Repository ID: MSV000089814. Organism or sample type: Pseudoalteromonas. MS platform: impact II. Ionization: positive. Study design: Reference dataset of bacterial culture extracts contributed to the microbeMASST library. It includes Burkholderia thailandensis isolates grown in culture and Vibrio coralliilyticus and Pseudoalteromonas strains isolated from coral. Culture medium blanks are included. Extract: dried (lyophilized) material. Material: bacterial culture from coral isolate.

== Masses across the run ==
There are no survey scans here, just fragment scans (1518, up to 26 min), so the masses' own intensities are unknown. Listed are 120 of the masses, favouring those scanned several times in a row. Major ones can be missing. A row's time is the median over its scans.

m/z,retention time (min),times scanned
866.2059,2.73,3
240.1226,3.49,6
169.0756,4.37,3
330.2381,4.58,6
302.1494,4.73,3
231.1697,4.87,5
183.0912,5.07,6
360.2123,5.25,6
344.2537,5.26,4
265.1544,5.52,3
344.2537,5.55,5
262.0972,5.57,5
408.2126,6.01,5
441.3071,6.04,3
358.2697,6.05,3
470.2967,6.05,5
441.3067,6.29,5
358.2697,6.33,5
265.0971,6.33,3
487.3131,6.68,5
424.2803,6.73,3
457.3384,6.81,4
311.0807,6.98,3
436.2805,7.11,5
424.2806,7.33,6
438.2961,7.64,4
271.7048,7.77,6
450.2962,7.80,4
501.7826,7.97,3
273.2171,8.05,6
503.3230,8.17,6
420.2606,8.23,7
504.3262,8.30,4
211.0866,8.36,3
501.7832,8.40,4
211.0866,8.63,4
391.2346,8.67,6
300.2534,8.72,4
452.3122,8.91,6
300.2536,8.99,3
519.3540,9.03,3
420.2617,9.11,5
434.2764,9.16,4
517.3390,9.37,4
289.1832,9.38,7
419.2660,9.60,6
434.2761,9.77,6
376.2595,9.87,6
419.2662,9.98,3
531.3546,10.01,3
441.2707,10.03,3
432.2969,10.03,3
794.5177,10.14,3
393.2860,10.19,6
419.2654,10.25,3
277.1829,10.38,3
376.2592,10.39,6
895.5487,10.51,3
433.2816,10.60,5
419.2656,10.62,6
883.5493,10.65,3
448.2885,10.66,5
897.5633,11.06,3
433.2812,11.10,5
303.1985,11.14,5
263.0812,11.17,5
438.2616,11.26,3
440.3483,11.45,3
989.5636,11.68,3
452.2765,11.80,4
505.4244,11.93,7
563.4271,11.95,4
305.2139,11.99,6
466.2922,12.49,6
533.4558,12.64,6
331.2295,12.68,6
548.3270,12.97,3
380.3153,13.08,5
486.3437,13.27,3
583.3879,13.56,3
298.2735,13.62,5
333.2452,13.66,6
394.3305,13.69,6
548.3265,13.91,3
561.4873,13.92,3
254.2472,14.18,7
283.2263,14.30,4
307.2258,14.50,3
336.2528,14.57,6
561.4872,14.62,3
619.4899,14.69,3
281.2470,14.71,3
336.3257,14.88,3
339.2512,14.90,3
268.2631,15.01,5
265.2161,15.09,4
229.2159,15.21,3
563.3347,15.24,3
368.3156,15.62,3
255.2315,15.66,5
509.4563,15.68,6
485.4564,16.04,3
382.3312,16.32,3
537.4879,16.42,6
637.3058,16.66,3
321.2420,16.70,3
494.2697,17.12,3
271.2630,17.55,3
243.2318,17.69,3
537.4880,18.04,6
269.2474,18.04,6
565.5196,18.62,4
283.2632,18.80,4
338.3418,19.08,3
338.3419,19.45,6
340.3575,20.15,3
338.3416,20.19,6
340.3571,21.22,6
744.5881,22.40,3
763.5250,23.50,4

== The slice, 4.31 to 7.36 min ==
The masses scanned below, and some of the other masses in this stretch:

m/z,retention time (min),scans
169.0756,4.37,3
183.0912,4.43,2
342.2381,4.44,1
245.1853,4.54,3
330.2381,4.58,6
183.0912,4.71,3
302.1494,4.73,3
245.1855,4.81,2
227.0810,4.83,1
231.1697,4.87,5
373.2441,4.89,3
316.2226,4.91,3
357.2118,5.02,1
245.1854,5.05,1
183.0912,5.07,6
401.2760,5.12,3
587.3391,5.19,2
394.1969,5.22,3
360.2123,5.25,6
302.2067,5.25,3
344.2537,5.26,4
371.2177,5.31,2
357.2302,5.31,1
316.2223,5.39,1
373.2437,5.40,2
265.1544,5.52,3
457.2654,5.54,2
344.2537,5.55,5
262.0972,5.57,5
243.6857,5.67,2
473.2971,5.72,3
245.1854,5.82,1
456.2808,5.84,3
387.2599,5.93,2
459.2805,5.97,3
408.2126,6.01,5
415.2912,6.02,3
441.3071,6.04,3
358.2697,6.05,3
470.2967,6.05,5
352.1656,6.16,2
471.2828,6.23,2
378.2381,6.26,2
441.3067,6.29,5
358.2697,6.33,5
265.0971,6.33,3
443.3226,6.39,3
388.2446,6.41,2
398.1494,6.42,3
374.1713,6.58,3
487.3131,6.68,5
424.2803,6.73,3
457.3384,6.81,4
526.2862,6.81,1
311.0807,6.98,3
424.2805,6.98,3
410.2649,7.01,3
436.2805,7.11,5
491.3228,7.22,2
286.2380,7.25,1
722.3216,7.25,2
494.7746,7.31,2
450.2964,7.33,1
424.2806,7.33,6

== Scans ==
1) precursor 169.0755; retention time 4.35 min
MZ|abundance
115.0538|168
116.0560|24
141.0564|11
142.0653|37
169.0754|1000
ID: [M+H]+ of C11H8N2; best candidate, uncertain: Norharman, c1ccc2c(c1)[nH]c1cnccc12. Likely class: Indoles and derivatives.
Fragment ions: 115.0538 C9H7+; 142.0653 C10H8N+; 169.0754 C11H9N2+ (precursor)
Ranked candidates for C11H8N2 [M+H]+: Norharman, c1ccc2c(c1)[nH]c1cnccc12 (0.58); 5-Carboline, c1ccc2c(c1)[nH]c1ccncc12 (0.05); other (0.37)

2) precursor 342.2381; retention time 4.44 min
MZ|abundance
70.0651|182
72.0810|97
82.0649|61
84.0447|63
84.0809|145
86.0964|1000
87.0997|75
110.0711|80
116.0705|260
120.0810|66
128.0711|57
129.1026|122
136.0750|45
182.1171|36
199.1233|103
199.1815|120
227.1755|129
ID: Tentatively Leu-Ile-Pro, CCC(C)C(NC(=O)C(N)CC(C)C)C(=O)N1CCCC1C(=O)O or a related isomer (C17H31N3O4, [M+H]+).
Fragment ions: 70.0651 C4H8N+; 72.0810 C4H10N+; 82.0649 C5H8N+; 84.0447 C4H6NO+; 84.0809 C5H10N+; 86.0964 C5H12N+; 110.0711 C5H8N3+; 116.0705 C5H10NO2+; 120.0810 C8H10N+; 128.0711 C6H10NO2+; 129.1026 C6H13N2O+; 136.0750 C8H10NO+; 227.1755 C12H23N2O2+

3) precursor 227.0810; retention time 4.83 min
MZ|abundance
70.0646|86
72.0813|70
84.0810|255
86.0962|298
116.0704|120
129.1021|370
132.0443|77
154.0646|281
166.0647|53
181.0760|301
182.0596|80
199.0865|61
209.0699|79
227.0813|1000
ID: Ion formula probably C13H11N2O2+.

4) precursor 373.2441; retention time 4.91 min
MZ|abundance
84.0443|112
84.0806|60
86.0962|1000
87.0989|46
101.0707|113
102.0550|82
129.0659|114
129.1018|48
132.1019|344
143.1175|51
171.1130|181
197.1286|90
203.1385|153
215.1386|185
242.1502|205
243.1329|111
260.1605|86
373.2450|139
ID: Tentatively Gln-Leu-Ile, CCC(C)C(NC(=O)C(CC(C)C)NC(=O)C(N)CCC(N)=O)C(=O)O or a related isomer (C17H32N4O5, [M+H]+).
Fragment ions: 84.0443 C4H6NO+; 84.0806 C5H10N+; 86.0962 C5H12N+; 101.0707 C4H9N2O+; 102.0550 C4H8NO2+; 129.0659 C5H9N2O2+; 129.1018 C6H13N2O+; 132.1019 C6H14NO2+; 143.1175 C7H15N2O+; 171.1130 C8H15N2O2+; 197.1286 C10H17N2O2+; 203.1385 C9H19N2O3+; 215.1386 C10H19N2O3+; 242.1502 C11H20N3O3+; 243.1329 C11H19N2O4+; 260.1605 C11H22N3O4+; 373.2450 C17H33N4O5+ (precursor)

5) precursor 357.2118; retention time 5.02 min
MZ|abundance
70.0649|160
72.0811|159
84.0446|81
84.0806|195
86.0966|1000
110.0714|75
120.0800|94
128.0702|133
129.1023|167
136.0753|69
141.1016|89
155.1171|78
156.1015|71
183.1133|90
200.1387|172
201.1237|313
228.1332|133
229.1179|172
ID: Small ions: 156.1015 C8H14NO2+, 136.0753 C8H10NO+, 129.1023 C6H13N2O+, 128.0702 C6H10NO2+, 110.0714 C5H8N3+, 86.0966 C5H12N+, 84.0806 C5H10N+, 84.0446 C4H6NO+, 72.0811 C4H10N+, 70.0649 C4H8N+. Often a marker: 86.0966 (leucine or isoleucine immonium), 84.0806 (lysine or pipecolate immonium), 70.0649 (proline immonium); isomers are possible.

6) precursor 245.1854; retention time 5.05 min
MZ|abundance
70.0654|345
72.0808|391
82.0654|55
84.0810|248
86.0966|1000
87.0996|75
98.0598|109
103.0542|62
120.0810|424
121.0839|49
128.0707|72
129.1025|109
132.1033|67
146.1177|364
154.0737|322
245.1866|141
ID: Ion formula probably C12H25N2O3+. This spectrum alone may not be enough to confirm it.
Fragment ions: 70.0654 C4H8N+; 72.0808 C4H10N+; 82.0654 C5H8N+; 84.0810 C5H10N+; 86.0966 C5H12N+; 98.0598 C5H8NO+; 103.0542 C8H7+; 120.0810 C8H10N+; 128.0707 C6H10NO2+; 129.1025 C6H13N2O+; 146.1177 C7H16NO2+; 245.1866 C12H25N2O3+ (precursor)
Ranked candidates for C12H24N2O3 [M+H]+: 6-amino-2-(hexanoylamino)hexanoic acid, CCCCCC(=O)NC(CCCCN)C(=O)O (0.07); Ornithine-C7:0, CCCCCCC(=O)NC(CCCN)C(=O)O (0.03); other (0.90)

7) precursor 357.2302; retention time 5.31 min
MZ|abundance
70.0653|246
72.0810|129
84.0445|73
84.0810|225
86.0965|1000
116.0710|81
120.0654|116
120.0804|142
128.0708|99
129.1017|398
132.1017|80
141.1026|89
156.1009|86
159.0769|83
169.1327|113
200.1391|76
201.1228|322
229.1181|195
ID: Small ions: 141.1026 C7H13N2O+, 132.1017 C6H14NO2+, 129.1017 C6H13N2O+, 128.0708 C6H10NO2+, 120.0804 C8H10N+, 120.0654 C4H10NO3+, 116.0710 C5H10NO2+, 86.0965 C5H12N+, 84.0810 C5H10N+, 84.0445 C4H6NO+, 72.0810 C4H10N+, 70.0653 C4H8N+. Often a marker: 86.0965 (leucine or isoleucine immonium), 84.0810 (lysine or pipecolate immonium), 70.0653 (proline immonium); isomers are possible.

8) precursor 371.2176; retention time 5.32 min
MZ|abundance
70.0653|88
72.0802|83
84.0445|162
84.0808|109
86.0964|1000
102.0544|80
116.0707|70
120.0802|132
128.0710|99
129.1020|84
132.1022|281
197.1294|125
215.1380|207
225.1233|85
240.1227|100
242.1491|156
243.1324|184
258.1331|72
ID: Ion formula probably C18H31N2O6+. Another ion of the same compound would help confirm this.
Fragment ions: 70.0653 C4H8N+; 72.0802 C4H10N+; 84.0445 C4H6NO+; 84.0808 C5H10N+; 86.0964 C5H12N+; 102.0544 C4H8NO2+; 116.0707 C5H10NO2+; 120.0802 C8H10N+; 128.0710 C6H10NO2+; 129.1020 C6H13N2O+; 132.1022 C6H14NO2+; 215.1380 C10H19N2O3+; 225.1233 C11H17N2O3+; 240.1227 C12H18NO4+; 258.1331 C12H20NO5+

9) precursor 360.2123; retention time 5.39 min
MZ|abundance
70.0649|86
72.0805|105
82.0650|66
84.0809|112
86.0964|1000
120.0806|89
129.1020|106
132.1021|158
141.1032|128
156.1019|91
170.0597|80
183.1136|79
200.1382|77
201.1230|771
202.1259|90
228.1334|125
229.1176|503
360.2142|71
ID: Likely formula C16H29N3O6 ([M+H]+, ion C16H30N3O6+).
Fragment ions: 70.0649 C4H8N+; 72.0805 C4H10N+; 82.0650 C5H8N+; 84.0809 C5H10N+; 86.0964 C5H12N+; 120.0806 C8H10N+; 129.1020 C6H13N2O+; 132.1021 C6H14NO2+; 156.1019 C8H14NO2+; 170.0597 C11H8NO+; 183.1136 C9H15N2O2+; 200.1382 C9H18N3O2+; 201.1230 C9H17N2O3+; 228.1334 C10H18N3O3+; 229.1176 C10H17N2O4+; 360.2142 C16H30N3O6+ (precursor)
Ranked candidates for C16H29N3O6 [M+H]+: Ile-Asp-Ile, CCC(C)C(N)C(=O)NC(CC(=O)O)C(=O)NC(C(=O)O)C(C)CC (0.11); Leu-Asp-Leu, CC(C)CC(N)C(=O)NC(CC(=O)O)C(=O)NC(CC(C)C)C(=O)O (0.08); Leu-Asp-Ile, CCC(C)C(NC(=O)C(CC(=O)O)NC(=O)C(N)CC(C)C)C(=O)O (0.07); Ile-Asp-Leu, CCC(C)C(N)C(=O)NC(CC(=O)O)C(=O)NC(CC(C)C)C(=O)O (0.06); other (0.68)

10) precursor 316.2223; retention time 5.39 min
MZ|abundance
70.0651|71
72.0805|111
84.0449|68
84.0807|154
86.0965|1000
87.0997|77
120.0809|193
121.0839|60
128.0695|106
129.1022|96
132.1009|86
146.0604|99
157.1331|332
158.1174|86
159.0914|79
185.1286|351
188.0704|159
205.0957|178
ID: Likely formula C15H29N3O4 ([M+H]+, ion C15H30N3O4+). A better scan would help confirm this.
Fragment ions: 70.0651 C4H8N+; 72.0805 C4H10N+; 84.0449 C4H6NO+; 84.0807 C5H10N+; 86.0965 C5H12N+; 120.0809 C8H10N+; 128.0695 C6H10NO2+; 129.1022 C6H13N2O+; 132.1009 C6H14NO2+; 146.0604 C9H8NO+; 157.1331 C8H17N2O+; 158.1174 C8H16NO2+; 159.0914 C10H11N2+; 185.1286 C9H17N2O2+

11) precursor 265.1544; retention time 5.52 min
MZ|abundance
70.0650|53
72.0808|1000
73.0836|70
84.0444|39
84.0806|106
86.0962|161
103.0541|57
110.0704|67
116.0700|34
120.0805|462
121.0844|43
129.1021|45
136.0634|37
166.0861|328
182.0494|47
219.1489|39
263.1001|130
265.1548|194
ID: Formula C14H20N2O3, ion [M+H]+. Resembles Valylphenylalanine (N(C(=O)C(N)C(C)C)C(Cc1ccccc1)C(=O)O) but not peak for peak; possibly an isomer.
Fragment ions: 72.0808 C4H10N+; 103.0541 C8H7+; 120.0805 C8H10N+; 166.0861 C9H12NO2+; 265.1548 C14H21N2O3+ (precursor)

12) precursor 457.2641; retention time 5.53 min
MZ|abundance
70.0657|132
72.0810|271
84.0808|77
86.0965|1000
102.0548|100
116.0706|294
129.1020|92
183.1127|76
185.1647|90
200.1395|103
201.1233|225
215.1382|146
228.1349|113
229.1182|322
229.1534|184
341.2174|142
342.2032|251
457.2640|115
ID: Likely formula C21H36N4O7 ([M+H]+, ion C21H37N4O7+). A better scan would help confirm this.
Fragment ions: 70.0657 C4H8N+; 72.0810 C4H10N+; 84.0808 C5H10N+; 86.0965 C5H12N+; 102.0548 C4H8NO2+; 116.0706 C5H10NO2+; 129.1020 C6H13N2O+; 183.1127 C9H15N2O2+; 185.1647 C10H21N2O+; 200.1395 C9H18N3O2+; 201.1233 C9H17N2O3+; 215.1382 C10H19N2O3+; 228.1349 C10H18N3O3+; 229.1182 C10H17N2O4+; 341.2174 C16H29N4O4+; 457.2640 C21H37N4O7+ (precursor)

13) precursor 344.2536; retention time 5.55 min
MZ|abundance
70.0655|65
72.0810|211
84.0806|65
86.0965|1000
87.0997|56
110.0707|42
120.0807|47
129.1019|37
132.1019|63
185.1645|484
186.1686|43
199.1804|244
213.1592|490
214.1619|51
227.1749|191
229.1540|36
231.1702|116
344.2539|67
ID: Tentatively Val-Leu-Ile, CCC(C)C(NC(=O)C(CC(C)C)NC(=O)C(N)C(C)C)C(=O)O or a related isomer (C17H33N3O4, [M+H]+).
Fragment ions: 70.0655 C4H8N+; 72.0810 C4H10N+; 84.0806 C5H10N+; 86.0965 C5H12N+; 110.0707 C5H8N3+; 120.0807 C8H10N+; 132.1019 C6H14NO2+; 185.1645 C10H21N2O+; 199.1804 C11H23N2O+; 213.1592 C11H21N2O2+; 227.1749 C12H23N2O2+; 231.1702 C11H23N2O3+; 344.2539 C17H34N3O4+ (precursor)

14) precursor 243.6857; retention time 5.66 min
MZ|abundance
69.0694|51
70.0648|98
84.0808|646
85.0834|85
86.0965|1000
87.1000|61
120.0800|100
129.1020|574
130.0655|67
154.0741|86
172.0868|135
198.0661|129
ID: Not annotated.

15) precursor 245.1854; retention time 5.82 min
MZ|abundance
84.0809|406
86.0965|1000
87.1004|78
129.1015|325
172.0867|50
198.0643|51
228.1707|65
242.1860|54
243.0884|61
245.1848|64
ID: Likely H-Ile-Leu-OH, CCC(C)C(N)C(=O)NC(CC(C)C)C(=O)O or a close isomer (C12H24N2O3, [M+H]+).
Fragment ions: 84.0809 C5H10N+; 86.0965 C5H12N+; 129.1015 C6H13N2O+; 245.1848 C12H25N2O3+ (precursor)

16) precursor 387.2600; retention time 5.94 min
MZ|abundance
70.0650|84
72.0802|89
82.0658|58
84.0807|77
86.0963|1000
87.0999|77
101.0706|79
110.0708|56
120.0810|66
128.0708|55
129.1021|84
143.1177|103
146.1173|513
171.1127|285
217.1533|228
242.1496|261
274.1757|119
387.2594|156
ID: Likely formula C18H34N4O5 ([M+H]+, ion C18H35N4O5+).
Fragment ions: 70.0650 C4H8N+; 72.0802 C4H10N+; 82.0658 C5H8N+; 84.0807 C5H10N+; 86.0963 C5H12N+; 101.0706 C4H9N2O+; 110.0708 C5H8N3+; 120.0810 C8H10N+; 128.0708 C6H10NO2+; 129.1021 C6H13N2O+; 143.1177 C7H15N2O+; 146.1173 C7H16NO2+; 171.1127 C8H15N2O2+; 242.1496 C11H20N3O3+; 274.1757 C12H24N3O4+; 387.2594 C18H35N4O5+ (precursor)

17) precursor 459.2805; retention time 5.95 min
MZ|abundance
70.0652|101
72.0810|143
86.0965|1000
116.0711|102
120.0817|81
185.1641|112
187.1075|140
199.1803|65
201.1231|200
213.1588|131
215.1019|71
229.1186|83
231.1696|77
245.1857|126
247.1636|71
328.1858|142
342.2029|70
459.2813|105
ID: Tentatively CCC(C)C(N)C(=O)NC(CC(C)C)C(=O)NC(CC(=O)O)C(=O)NC(C(=O)O)C(C)C or a related isomer (C21H38N4O7, [M+H]+). Likely class: Polypeptides.
Fragment ions: 70.0652 C4H8N+; 72.0810 C4H10N+; 86.0965 C5H12N+; 116.0711 C5H10NO2+; 185.1641 C10H21N2O+; 187.1075 C8H15N2O3+; 199.1803 C11H23N2O+; 201.1231 C9H17N2O3+; 213.1588 C11H21N2O2+; 215.1019 C9H15N2O4+; 229.1186 C10H17N2O4+; 231.1696 C11H23N2O3+; 245.1857 C12H25N2O3+; 328.1858 C15H26N3O5+; 342.2029 C16H28N3O5+; 459.2813 C21H39N4O7+ (precursor)

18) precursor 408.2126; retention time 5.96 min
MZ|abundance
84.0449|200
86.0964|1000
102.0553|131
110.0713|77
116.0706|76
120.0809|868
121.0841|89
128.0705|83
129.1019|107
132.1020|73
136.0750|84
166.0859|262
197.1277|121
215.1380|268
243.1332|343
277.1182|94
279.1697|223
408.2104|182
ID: Tentatively Ile-Glu-Phe, CCC(C)C(N)C(=O)NC(CCC(=O)O)C(=O)NC(Cc1ccccc1)C(=O)O or a related isomer (C20H29N3O6, [M+H]+).
Fragment ions: 84.0449 C4H6NO+; 86.0964 C5H12N+; 102.0553 C4H8NO2+; 110.0713 C5H8N3+; 116.0706 C5H10NO2+; 120.0809 C8H10N+; 128.0705 C6H10NO2+; 129.1019 C6H13N2O+; 132.1020 C6H14NO2+; 136.0750 C8H10NO+; 166.0859 C9H12NO2+; 197.1277 C10H17N2O2+; 215.1380 C10H19N2O3+; 243.1332 C11H19N2O4+; 277.1182 C14H17N2O4+; 279.1697 C15H23N2O3+; 408.2104 C20H30N3O6+ (precursor)
Ranked candidates for C20H29N3O6 [M+H]+: Ile-Glu-Phe, CCC(C)C(N)C(=O)NC(CCC(=O)O)C(=O)NC(Cc1ccccc1)C(=O)O (0.34); Leu-Glu-Phe, CC(C)CC(N)C(=O)NC(CCC(=O)O)C(=O)NC(Cc1ccccc1)C(=O)O (0.09); Glu-Ile-Phe, CCC(C)C(NC(=O)C(N)CCC(=O)O)C(=O)NC(Cc1ccccc1)C(=O)O (0.04); other (0.53)

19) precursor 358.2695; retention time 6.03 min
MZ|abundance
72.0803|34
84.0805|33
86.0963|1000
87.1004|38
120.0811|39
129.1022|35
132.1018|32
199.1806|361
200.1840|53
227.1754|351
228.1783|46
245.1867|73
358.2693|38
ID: Likely formula C18H35N3O4 ([M+H]+, ion C18H36N3O4+).
Fragment ions: 86.0963 C5H12N+; 199.1806 C11H23N2O+; 227.1754 C12H23N2O2+; 245.1867 C12H25N2O3+; 358.2693 C18H36N3O4+ (precursor)
Ranked candidates for C18H35N3O4 [M+H]+: Leu-leu-leu, CC(C)CC(N)C(=O)NC(CC(C)C)C(=O)NC(CC(C)C)C(=O)O (0.15); Ile-Ile-Ile, CCC(C)C(N)C(=O)NC(C(=O)NC(C(=O)O)C(C)CC)C(C)CC (0.04); other (0.81)

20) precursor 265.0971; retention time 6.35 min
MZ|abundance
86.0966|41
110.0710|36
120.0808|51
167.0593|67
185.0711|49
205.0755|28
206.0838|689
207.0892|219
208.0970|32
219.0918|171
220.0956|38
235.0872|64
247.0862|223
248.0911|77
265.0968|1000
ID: [M+H]+ of C16H12N2O2; best candidate, uncertain: Perlolyrine, OCc1ccc(-c2nccc3c2[nH]c2ccccc23)o1.
Fragment ions: 167.0593 C11H7N2+; 185.0711 C11H9N2O+; 205.0755 C14H9N2+; 206.0838 C14H10N2+•; 219.0918 C15H11N2+; 235.0872 C15H11N2O+; 247.0862 C16H11N2O+; 265.0968 C16H13N2O2+ (precursor)
Ranked candidates for C16H12N2O2 [M+H]+: Perlolyrine, OCc1ccc(-c2nccc3c2[nH]c2ccccc23)o1 (0.55); other (0.45)

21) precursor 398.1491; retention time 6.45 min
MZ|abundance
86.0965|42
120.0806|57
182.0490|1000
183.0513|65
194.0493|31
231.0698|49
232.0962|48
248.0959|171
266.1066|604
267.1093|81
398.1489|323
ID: [M+H]+ of C16H23N5O5S; best candidate, uncertain: 2-Methylthioribosyl-trans-zeatin, CSc1nc(NCC=C(C)CO)c2ncn(C3OC(CO)C(O)C3O)c2n1.
Fragment ions: 86.0965 C5H12N+; 120.0806 C8H10N+; 182.0490 C6H8N5S+; 231.0698 C11H11N4S+; 232.0962 C13H14NO3+; 266.1066 C11H16N5OS+; 398.1489 C16H24N5O5S+ (precursor)
Ranked candidates for C16H23N5O5S [M+H]+: 2-Methylthioribosyl-trans-zeatin, CSc1nc(NCC=C(C)CO)c2ncn(C3OC(CO)C(O)C3O)c2n1 (0.68); other (0.32)

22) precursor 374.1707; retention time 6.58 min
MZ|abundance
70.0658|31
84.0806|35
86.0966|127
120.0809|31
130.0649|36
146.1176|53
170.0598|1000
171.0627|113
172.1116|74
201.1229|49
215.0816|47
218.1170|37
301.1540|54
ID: Likely formula C19H23N3O5 ([M+H]+, ion C19H24N3O5+).
Fragment ions: 86.0966 C5H12N+; 146.1176 C7H16NO2+; 170.0598 C11H8NO+; 172.1116 C12H14N+; 201.1229 C9H17N2O3+; 215.0816 C12H11N2O2+; 301.1540 C17H21N2O3+

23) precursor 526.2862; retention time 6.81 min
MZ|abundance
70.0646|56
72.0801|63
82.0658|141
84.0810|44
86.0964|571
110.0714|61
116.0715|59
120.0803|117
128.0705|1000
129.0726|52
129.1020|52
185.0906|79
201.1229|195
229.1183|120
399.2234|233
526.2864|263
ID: Small ions: 129.1020 C6H13N2O+, 128.0705 C6H10NO2+, 120.0803 C8H10N+, 110.0714 C5H8N3+, 86.0964 C5H12N+, 72.0801 C4H10N+, 70.0646 C4H8N+. Often a marker: 86.0964 (leucine or isoleucine immonium); isomers are possible. Candidate ion formulas, none certain: C24H40N5O8+ 0.16.

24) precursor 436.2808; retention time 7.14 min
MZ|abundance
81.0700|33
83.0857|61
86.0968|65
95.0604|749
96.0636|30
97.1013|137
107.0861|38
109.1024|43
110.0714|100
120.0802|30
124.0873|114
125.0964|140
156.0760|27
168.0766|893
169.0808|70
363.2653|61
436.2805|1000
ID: Small ions: 168.0766 C7H10N3O2+, 125.0964 C8H13O+, 110.0714 C5H8N3+, 97.1013 C7H13+, 95.0604 C5H7N2+, 86.0968 C5H12N+, 83.0857 C6H11+. Candidate ion formulas, none certain: C23H38N3O5+ 0.20.

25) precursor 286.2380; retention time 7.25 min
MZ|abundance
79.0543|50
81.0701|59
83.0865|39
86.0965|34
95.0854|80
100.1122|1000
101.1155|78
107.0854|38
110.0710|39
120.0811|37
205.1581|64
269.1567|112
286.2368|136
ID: Ion formula probably C16H32NO3+. Likely class: Carboxylic acids and derivatives.
Fragment ions: 79.0543 C6H7+; 81.0701 C6H9+; 95.0854 C7H11+; 100.1122 C6H14N+; 205.1581 C14H21O+; 286.2368 C16H32NO3+ (precursor)
Ranked candidates for C16H31NO3 [M+H]+: CCCCCCCCC(=O)NC(CCCCC)C(=O)O (in silico) (0.10); Leu-C10:0, CCCCCCCCCC(=O)NC(CC(C)C)C(=O)O (0.04); other (0.86)

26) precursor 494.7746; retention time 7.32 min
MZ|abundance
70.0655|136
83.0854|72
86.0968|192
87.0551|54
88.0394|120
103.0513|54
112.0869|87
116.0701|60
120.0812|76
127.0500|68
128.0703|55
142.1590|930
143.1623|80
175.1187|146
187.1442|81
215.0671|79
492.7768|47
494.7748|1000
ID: Small ions: 142.1590 C9H20N+, 128.0703 C6H10NO2+, 127.0500 C5H7N2O2+, 120.0812 C8H10N+, 116.0701 C5H10NO2+, 112.0869 C5H10N3+, 88.0394 C3H6NO2+, 87.0551 C3H7N2O+, 86.0968 C5H12N+, 83.0854 C6H11+, 70.0655 C4H8N+. Often a marker: 86.0968 (leucine or isoleucine immonium); isomers are possible.

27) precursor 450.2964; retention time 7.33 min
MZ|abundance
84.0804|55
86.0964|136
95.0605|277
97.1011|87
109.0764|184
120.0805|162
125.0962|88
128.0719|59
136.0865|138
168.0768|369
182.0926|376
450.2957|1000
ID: Small ions: 168.0768 C7H10N3O2+, 136.0865 C7H10N3+, 125.0962 C8H13O+, 120.0805 C8H10N+, 109.0764 C6H9N2+, 97.1011 C7H13+, 95.0605 C5H7N2+, 86.0964 C5H12N+, 84.0804 C5H10N+. Often a marker: 120.0805 (phenylalanine immonium), 86.0964 (leucine or isoleucine immonium); isomers are possible. Candidate ion formulas, none certain: C24H40N3O5+ 0.44.

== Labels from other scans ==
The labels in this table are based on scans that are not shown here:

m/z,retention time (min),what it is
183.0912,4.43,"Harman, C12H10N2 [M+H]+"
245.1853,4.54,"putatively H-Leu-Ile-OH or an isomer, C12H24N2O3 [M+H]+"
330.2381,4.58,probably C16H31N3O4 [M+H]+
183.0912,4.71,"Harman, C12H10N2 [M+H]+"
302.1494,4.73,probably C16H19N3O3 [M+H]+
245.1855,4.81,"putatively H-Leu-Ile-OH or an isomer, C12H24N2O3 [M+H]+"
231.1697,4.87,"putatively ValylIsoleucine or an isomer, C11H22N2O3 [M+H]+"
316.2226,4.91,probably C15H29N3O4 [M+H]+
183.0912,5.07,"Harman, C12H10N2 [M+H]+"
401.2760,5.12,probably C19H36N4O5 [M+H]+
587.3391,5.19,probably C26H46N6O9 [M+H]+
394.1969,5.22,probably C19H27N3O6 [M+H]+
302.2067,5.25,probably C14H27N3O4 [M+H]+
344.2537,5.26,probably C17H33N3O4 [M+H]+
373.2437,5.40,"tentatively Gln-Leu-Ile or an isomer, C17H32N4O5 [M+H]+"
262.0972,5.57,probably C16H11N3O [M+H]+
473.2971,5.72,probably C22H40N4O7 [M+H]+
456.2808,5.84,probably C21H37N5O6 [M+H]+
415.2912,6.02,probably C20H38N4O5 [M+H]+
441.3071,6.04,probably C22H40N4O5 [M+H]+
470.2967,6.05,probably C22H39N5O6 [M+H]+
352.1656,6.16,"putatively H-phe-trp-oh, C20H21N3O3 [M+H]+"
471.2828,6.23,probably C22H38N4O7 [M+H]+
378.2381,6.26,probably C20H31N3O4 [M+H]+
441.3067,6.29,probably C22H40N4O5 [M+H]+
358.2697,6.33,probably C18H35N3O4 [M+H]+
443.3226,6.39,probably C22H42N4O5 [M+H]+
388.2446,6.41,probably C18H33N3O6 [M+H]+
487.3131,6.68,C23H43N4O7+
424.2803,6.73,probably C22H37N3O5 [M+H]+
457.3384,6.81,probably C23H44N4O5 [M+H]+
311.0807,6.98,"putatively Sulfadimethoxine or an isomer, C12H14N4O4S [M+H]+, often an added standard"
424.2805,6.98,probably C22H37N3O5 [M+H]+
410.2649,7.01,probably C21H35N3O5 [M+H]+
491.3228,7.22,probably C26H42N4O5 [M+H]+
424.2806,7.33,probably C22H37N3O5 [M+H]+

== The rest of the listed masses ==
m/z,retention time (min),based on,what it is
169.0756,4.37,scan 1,"tentatively Norharman, C11H8N2 [M+H]+"
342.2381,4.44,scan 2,"tentatively Leu-Ile-Pro or an isomer, C17H31N3O4 [M+H]+"
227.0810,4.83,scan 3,tentatively C13H11N2O2+
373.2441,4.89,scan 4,"tentatively Gln-Leu-Ile or an isomer, C17H32N4O5 [M+H]+"
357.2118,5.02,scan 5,not assigned
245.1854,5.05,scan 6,tentatively C12H25N2O3+
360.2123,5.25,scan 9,probably C16H29N3O6 [M+H]+
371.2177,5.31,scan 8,tentatively C18H31N2O6+
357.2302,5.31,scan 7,not assigned
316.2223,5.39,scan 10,probably C15H29N3O4 [M+H]+
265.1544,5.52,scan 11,"tentatively Valylphenylalanine or an isomer, C14H20N2O3 [M+H]+"
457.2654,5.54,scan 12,probably C21H36N4O7 [M+H]+
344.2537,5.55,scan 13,"tentatively Val-Leu-Ile or an isomer, C17H33N3O4 [M+H]+"
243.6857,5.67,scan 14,not assigned
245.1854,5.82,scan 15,"likely H-Ile-Leu-OH or an isomer, C12H24N2O3 [M+H]+"
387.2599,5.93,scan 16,probably C18H34N4O5 [M+H]+
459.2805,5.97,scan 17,"tentatively CCC(C)C(N)C(=O)NC(CC(C)C)C(=O)NC(CC(=O)O)C(=O)NC(C(=O)O)C(C)C or an isomer, C21H38N4O7 [M+H]+"
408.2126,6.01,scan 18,"tentatively Ile-Glu-Phe or an isomer, C20H29N3O6 [M+H]+"
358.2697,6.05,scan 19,probably C18H35N3O4 [M+H]+
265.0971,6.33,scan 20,"tentatively Perlolyrine, C16H12N2O2 [M+H]+"
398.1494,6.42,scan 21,"tentatively 2-Methylthioribosyl-trans-zeatin, C16H23N5O5S [M+H]+"
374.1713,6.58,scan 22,probably C19H23N3O5 [M+H]+
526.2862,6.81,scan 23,not assigned
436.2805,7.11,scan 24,not assigned
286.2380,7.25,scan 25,tentatively C16H32NO3+
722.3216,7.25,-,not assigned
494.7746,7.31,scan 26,not assigned
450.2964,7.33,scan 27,not assigned